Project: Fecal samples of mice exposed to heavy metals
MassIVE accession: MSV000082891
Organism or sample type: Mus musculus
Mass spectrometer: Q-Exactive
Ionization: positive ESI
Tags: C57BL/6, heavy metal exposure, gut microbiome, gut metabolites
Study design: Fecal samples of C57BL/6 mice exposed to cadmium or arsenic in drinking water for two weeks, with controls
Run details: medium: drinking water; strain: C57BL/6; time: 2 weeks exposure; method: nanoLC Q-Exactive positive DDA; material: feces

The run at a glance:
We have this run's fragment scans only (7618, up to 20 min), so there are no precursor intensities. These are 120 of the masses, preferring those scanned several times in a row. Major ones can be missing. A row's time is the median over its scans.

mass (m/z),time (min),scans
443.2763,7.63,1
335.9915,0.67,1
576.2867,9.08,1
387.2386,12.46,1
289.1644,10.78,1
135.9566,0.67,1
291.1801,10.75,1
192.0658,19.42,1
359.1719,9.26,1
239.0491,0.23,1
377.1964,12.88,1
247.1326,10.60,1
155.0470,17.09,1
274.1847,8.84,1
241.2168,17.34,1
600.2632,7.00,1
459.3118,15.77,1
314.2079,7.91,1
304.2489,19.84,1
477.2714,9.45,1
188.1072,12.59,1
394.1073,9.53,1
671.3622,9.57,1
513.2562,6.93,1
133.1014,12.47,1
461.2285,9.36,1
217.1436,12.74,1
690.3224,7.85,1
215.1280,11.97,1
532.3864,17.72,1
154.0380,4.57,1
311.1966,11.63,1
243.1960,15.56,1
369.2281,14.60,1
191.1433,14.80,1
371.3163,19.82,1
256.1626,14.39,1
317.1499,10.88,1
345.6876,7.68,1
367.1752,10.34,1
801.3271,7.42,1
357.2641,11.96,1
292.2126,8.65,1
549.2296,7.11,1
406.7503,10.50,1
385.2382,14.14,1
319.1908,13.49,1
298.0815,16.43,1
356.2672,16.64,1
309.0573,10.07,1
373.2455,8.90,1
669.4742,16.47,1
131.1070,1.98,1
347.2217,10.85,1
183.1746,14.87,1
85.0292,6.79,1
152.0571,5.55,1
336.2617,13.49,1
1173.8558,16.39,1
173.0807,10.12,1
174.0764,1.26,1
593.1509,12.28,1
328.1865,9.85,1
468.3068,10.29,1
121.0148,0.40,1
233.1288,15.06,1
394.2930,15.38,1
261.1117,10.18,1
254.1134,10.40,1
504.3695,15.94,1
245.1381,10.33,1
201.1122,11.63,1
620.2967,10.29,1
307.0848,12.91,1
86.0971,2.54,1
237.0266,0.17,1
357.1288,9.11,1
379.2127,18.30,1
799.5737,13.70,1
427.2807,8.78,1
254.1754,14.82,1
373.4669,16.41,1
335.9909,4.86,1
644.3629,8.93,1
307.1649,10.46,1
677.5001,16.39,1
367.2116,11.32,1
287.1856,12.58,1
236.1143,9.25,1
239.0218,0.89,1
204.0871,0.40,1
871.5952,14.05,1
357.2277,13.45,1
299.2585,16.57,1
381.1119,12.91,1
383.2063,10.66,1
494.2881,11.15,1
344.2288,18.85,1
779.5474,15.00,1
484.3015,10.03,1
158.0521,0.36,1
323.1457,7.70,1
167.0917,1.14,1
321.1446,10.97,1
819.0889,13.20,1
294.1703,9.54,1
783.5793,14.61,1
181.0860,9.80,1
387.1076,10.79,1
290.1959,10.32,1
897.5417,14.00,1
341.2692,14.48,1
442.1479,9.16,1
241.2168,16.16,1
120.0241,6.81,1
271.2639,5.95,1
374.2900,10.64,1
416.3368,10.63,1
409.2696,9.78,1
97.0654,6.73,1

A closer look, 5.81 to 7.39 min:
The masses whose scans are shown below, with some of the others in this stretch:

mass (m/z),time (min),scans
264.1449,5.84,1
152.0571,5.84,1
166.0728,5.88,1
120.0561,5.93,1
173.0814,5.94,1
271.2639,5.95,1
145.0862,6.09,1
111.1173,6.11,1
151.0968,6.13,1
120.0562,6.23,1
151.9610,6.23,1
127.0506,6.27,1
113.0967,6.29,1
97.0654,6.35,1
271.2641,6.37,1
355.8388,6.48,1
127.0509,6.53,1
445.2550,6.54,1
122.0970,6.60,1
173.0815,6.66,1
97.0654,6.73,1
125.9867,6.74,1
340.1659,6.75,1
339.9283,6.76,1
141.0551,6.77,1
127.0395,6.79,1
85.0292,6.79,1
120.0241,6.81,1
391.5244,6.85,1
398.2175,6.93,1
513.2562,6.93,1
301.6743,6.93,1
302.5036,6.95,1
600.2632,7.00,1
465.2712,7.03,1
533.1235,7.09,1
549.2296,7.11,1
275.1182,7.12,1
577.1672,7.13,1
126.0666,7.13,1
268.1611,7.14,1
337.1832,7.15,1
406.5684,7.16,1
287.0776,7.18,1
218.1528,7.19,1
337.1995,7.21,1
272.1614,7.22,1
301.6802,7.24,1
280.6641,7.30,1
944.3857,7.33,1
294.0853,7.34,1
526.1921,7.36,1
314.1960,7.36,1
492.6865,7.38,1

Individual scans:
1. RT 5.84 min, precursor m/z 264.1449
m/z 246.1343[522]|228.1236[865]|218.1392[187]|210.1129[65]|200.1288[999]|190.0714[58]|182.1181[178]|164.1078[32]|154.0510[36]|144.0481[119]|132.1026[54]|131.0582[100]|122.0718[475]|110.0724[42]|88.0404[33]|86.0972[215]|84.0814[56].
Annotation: Peaks explained: 246.1343 C11H20NO5+, 228.1236 C11H18NO4+, 200.1288 C10H18NO3+. Likely formula C11H21NO6 ([M+H]+, ion C11H22NO6+). Likely class: Carboxylic acids and derivatives.
Ranked candidates for C11H21NO6 [M+H]+:
- 0.11 CC(C)CC(NCC(=O)C(O)C(O)CO)C(=O)O
- 0.06 CC(C)CC(NCC1(O)OCC(O)C1O)C(=O)O (in silico)
- 0.83 something else

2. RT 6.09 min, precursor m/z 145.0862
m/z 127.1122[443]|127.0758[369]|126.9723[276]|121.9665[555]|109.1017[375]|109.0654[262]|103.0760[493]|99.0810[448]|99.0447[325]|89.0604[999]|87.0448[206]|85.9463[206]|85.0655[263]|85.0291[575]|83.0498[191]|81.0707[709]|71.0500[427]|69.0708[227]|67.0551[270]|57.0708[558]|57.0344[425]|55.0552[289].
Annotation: Likely formula C7H12O3 ([M+H]+, ion C7H13O3+).

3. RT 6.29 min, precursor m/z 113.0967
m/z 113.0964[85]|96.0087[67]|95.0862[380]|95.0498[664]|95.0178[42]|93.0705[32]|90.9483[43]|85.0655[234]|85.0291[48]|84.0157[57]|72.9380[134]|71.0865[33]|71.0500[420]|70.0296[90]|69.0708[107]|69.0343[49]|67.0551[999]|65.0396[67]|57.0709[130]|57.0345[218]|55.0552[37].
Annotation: Assigned ions: 95.0862 C7H11+, 71.0500 C4H7O+, 67.0551 C5H7+. Composition C7H13O+; not identified further.

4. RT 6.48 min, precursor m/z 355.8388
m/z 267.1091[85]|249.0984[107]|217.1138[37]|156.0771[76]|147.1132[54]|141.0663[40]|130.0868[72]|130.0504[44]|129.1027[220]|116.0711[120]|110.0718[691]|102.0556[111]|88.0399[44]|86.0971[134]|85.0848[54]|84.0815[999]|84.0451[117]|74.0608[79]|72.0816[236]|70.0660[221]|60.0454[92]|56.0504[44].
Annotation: Small ions: 110.0718 C5H8N3+, 86.0971 C5H12N+, 84.0815 C5H10N+, 72.0816 C4H10N+, 70.0660 C4H8N+. Commonly read as 110.0718 (histidine immonium), 84.0815 (lysine or pipecolate immonium), 70.0660 (proline immonium), though other structures fit.

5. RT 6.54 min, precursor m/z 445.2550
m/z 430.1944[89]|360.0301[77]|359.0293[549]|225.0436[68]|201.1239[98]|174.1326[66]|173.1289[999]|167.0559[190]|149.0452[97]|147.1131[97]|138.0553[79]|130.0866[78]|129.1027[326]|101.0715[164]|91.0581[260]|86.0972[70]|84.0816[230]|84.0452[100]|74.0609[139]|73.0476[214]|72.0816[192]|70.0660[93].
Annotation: Small ions: 101.0715 C4H9N2O+, 84.0816 C5H10N+, 84.0452 C4H6NO+, 74.0609 C3H8NO+, 72.0816 C4H10N+. Commonly read as 84.0816 (lysine or pipecolate immonium), though other structures fit.

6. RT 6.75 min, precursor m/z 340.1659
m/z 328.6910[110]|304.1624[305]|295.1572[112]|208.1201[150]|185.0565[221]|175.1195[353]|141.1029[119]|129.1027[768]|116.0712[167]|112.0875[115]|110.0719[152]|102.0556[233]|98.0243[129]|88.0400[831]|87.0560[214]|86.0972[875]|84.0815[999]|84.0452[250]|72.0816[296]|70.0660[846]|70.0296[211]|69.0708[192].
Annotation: Tentative formulas, best first: C19H22N3O3+, score 0.59. If right, neutral C19H21N3O3, [M+H]+. If C19H22N3O3+: fragments: 88.0400 C3H6NO2+, 86.0972 C5H12N+, 84.0815 C5H10N+, 70.0660 C4H8N+.

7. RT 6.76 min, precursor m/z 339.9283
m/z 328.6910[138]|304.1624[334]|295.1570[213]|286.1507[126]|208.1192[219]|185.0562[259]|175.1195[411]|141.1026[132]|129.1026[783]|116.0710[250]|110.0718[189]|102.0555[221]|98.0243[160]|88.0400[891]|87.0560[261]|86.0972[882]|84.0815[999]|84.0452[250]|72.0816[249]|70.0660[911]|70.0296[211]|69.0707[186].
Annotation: Small ions: 88.0400 C3H6NO2+, 87.0560 C3H7N2O+, 86.0972 C5H12N+, 84.0815 C5H10N+, 70.0660 C4H8N+. Commonly read as 86.0972 (leucine or isoleucine immonium), 84.0815 (lysine or pipecolate immonium), 70.0660 (proline immonium), though other structures fit.

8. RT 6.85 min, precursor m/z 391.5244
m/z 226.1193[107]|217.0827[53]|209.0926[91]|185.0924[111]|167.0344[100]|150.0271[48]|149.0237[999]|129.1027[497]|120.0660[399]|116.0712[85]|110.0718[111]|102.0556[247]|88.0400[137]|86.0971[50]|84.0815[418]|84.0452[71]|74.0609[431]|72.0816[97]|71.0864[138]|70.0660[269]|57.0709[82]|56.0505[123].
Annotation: Small ions: 120.0660 C4H10NO3+, 102.0556 C4H8NO2+, 84.0815 C5H10N+, 74.0609 C3H8NO+, 70.0660 C4H8N+. Commonly read as 84.0815 (lysine or pipecolate immonium), 70.0660 (proline immonium), though other structures fit.

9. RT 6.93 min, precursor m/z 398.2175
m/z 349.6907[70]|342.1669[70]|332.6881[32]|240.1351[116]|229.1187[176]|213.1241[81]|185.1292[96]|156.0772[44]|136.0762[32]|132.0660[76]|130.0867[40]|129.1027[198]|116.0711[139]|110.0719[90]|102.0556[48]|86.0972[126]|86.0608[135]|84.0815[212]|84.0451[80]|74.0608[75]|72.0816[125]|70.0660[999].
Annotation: Small ions: 116.0711 C5H10NO2+, 86.0972 C5H12N+, 86.0608 C4H8NO+, 84.0815 C5H10N+, 70.0660 C4H8N+. Commonly read as 84.0815 (lysine or pipecolate immonium), 70.0660 (proline immonium), though other structures fit.

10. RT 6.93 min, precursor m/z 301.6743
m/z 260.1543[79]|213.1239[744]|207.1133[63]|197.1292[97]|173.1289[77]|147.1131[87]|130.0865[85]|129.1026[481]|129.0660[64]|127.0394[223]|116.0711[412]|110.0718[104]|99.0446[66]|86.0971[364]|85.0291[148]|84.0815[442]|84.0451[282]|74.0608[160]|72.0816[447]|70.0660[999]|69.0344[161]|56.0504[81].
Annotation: Small ions: 86.0971 C5H12N+, 84.0815 C5H10N+, 84.0451 C4H6NO+, 72.0816 C4H10N+, 70.0660 C4H8N+. Commonly read as 86.0971 (leucine or isoleucine immonium), 84.0815 (lysine or pipecolate immonium), 84.0451 (glutamate or glutamine fragment), though other structures fit.

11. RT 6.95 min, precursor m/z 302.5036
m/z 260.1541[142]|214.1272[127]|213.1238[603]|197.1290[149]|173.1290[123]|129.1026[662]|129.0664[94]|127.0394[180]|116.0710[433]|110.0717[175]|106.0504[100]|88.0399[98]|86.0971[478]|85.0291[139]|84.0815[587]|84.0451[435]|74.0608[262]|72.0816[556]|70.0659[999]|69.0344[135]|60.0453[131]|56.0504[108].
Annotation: Small ions: 86.0971 C5H12N+, 84.0815 C5H10N+, 84.0451 C4H6NO+, 72.0816 C4H10N+, 70.0659 C4H8N+. Commonly read as 86.0971 (leucine or isoleucine immonium), 84.0815 (lysine or pipecolate immonium), 84.0451 (glutamate or glutamine fragment), though other structures fit.

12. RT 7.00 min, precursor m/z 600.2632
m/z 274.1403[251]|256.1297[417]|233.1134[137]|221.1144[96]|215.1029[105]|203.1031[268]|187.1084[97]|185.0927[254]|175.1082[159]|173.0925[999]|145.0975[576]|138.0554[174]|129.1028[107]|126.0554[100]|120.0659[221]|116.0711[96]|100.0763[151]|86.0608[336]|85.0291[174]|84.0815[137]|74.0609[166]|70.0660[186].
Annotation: Tentative composition C24H38N7O11+. This spectrum alone may not be enough to confirm it.

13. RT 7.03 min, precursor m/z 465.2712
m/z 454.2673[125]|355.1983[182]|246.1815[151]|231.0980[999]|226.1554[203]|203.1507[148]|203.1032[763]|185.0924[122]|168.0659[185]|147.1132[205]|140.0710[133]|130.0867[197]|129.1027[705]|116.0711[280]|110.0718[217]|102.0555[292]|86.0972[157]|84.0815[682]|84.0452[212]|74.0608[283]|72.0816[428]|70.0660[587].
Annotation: Tentative formulas, best first: C23H37N4O6+, score 0.20. Small ions: 102.0555 C4H8NO2+, 84.0815 C5H10N+, 74.0608 C3H8NO+, 72.0816 C4H10N+, 70.0660 C4H8N+. Commonly read as 84.0815 (lysine or pipecolate immonium), 70.0660 (proline immonium), though other structures fit.

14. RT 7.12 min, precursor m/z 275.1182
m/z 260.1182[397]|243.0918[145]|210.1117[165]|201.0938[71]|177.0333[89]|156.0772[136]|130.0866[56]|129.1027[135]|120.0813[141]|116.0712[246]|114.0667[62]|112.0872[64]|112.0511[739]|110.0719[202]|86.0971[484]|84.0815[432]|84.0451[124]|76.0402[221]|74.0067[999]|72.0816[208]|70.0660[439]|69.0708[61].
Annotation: Tentative formulas, best first: C10H19N4O3S+, score 0.12. Precursor loses CH4O to 243.0918. Small ions: 116.0712 C5H10NO2+, 112.0511 C4H6N3O+, 86.0971 C5H12N+, 84.0815 C5H10N+, 70.0660 C4H8N+. Commonly read as 86.0971 (leucine or isoleucine immonium), 84.0815 (lysine or pipecolate immonium), 70.0660 (proline immonium), though other structures fit.

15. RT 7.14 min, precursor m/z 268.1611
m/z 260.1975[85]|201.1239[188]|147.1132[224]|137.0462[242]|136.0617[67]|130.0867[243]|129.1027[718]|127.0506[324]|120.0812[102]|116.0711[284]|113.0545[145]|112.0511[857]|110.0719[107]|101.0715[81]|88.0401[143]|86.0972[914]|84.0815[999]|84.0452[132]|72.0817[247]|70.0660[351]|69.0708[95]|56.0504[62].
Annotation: Small ions: 110.0719 C5H8N3+, 101.0715 C4H9N2O+, 56.0504 C3H6N+.

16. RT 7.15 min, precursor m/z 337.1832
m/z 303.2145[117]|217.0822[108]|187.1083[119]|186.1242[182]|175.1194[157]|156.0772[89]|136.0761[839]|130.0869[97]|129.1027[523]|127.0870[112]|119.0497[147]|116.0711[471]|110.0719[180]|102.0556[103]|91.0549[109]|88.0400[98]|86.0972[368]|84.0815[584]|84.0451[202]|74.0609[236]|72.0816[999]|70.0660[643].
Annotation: Small ions: 116.0711 C5H10NO2+, 86.0972 C5H12N+, 84.0815 C5H10N+, 72.0816 C4H10N+, 70.0660 C4H8N+. Commonly read as 86.0972 (leucine or isoleucine immonium), 84.0815 (lysine or pipecolate immonium), 70.0660 (proline immonium), though other structures fit.

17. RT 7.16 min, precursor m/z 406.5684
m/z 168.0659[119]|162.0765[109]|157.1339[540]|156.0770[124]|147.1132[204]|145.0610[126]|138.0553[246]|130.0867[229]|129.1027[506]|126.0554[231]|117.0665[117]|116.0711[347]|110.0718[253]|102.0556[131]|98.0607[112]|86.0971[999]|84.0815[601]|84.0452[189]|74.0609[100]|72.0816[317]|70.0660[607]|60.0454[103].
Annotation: Small ions: 116.0711 C5H10NO2+, 86.0971 C5H12N+, 84.0815 C5H10N+, 72.0816 C4H10N+, 70.0660 C4H8N+. Commonly read as 84.0815 (lysine or pipecolate immonium), 70.0660 (proline immonium), though other structures fit.

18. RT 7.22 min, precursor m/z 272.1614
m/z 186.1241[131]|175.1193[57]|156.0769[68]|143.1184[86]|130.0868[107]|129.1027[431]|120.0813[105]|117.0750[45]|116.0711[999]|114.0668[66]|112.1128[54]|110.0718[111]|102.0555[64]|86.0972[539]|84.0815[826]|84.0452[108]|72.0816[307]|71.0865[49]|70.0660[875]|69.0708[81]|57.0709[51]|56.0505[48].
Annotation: Assigned ions: 116.0711 C5H10NO2+, 86.0972 C5H12N+, 84.0815 C5H10N+, 70.0660 C4H8N+. Likely formula C12H21N3O4 ([M+H]+, ion C12H22N3O4+).
Ranked candidates for C12H21N3O4 [M+H]+:
- 0.08 Gly-Val-Pro, CC(C)C(NC(=O)CN)C(=O)N1CCCC1C(=O)O
- 0.03 CCC(C)C(NC(N)=O)C(=O)N1CCCC1C(=O)O (in silico)
- 0.89 something else

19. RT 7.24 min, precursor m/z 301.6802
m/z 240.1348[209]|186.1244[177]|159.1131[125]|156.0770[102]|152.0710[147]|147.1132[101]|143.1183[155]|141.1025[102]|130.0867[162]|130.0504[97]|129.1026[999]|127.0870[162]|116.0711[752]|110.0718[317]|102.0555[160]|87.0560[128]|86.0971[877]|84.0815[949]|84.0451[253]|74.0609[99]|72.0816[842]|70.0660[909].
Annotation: Small ions: 86.0971 C5H12N+, 84.0815 C5H10N+, 84.0451 C4H6NO+, 72.0816 C4H10N+, 70.0660 C4H8N+. Commonly read as 86.0971 (leucine or isoleucine immonium), 84.0815 (lysine or pipecolate immonium), 84.0451 (glutamate or glutamine fragment), though other structures fit.

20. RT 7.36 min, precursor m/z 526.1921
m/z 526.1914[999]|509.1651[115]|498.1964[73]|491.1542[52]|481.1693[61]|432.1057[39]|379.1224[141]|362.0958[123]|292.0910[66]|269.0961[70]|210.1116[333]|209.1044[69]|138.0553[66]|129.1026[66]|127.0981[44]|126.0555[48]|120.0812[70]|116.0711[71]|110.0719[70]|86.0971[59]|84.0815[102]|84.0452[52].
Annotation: Tentative formulas, best first: C29H28N5O3S+, score 0.22. Small ions: 120.0812 C8H10N+, 116.0711 C5H10NO2+, 110.0719 C5H8N3+, 86.0971 C5H12N+, 84.0815 C5H10N+. Commonly read as 120.0812 (phenylalanine immonium), 110.0719 (histidine immonium), 86.0971 (leucine or isoleucine immonium), though other structures fit.

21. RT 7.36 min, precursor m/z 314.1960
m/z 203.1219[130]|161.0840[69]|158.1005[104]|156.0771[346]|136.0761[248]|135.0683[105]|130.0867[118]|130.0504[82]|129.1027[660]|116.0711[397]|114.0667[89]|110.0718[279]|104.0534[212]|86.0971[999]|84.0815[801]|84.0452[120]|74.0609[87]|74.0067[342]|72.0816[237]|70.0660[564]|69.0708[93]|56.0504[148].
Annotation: Tentative composition C16H28NO5+. This spectrum alone may not be enough to confirm it.

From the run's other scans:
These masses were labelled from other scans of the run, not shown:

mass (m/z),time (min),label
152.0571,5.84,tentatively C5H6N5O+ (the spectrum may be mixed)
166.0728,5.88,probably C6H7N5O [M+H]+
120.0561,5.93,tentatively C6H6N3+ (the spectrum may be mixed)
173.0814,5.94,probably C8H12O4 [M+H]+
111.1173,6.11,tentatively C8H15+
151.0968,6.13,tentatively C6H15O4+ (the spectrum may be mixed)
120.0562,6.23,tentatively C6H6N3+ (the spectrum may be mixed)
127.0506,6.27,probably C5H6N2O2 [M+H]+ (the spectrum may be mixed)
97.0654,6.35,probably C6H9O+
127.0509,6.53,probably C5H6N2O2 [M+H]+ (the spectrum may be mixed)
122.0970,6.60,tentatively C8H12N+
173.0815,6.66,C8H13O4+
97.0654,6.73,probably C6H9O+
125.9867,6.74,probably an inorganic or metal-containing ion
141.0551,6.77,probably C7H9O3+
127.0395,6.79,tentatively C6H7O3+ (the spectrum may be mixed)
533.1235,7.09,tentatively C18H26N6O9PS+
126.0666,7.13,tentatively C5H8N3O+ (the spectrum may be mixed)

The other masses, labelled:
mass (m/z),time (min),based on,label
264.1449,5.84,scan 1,probably C11H21NO6 [M+H]+
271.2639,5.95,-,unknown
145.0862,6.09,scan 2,probably C7H12O3 [M+H]+
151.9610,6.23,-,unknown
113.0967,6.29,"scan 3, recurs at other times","C7H13O+ (perhaps background, or a peak's tail)"
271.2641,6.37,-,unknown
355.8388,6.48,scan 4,unknown
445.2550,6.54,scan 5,unknown
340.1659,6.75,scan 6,unknown
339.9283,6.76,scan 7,unknown
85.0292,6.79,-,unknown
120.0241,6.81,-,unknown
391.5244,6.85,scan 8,unknown
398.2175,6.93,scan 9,unknown
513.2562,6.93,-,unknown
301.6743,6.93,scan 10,unknown
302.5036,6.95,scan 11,unknown
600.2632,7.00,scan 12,tentatively C24H38N7O11+
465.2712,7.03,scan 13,unknown
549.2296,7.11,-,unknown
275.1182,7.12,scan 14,unknown
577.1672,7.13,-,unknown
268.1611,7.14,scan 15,unknown
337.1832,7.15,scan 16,unknown
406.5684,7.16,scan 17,unknown
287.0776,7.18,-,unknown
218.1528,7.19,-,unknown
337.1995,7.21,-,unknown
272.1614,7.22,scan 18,probably C12H21N3O4 [M+H]+
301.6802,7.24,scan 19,unknown
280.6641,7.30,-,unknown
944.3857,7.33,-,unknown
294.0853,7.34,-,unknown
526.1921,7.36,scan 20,unknown
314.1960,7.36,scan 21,tentatively C16H28NO5+
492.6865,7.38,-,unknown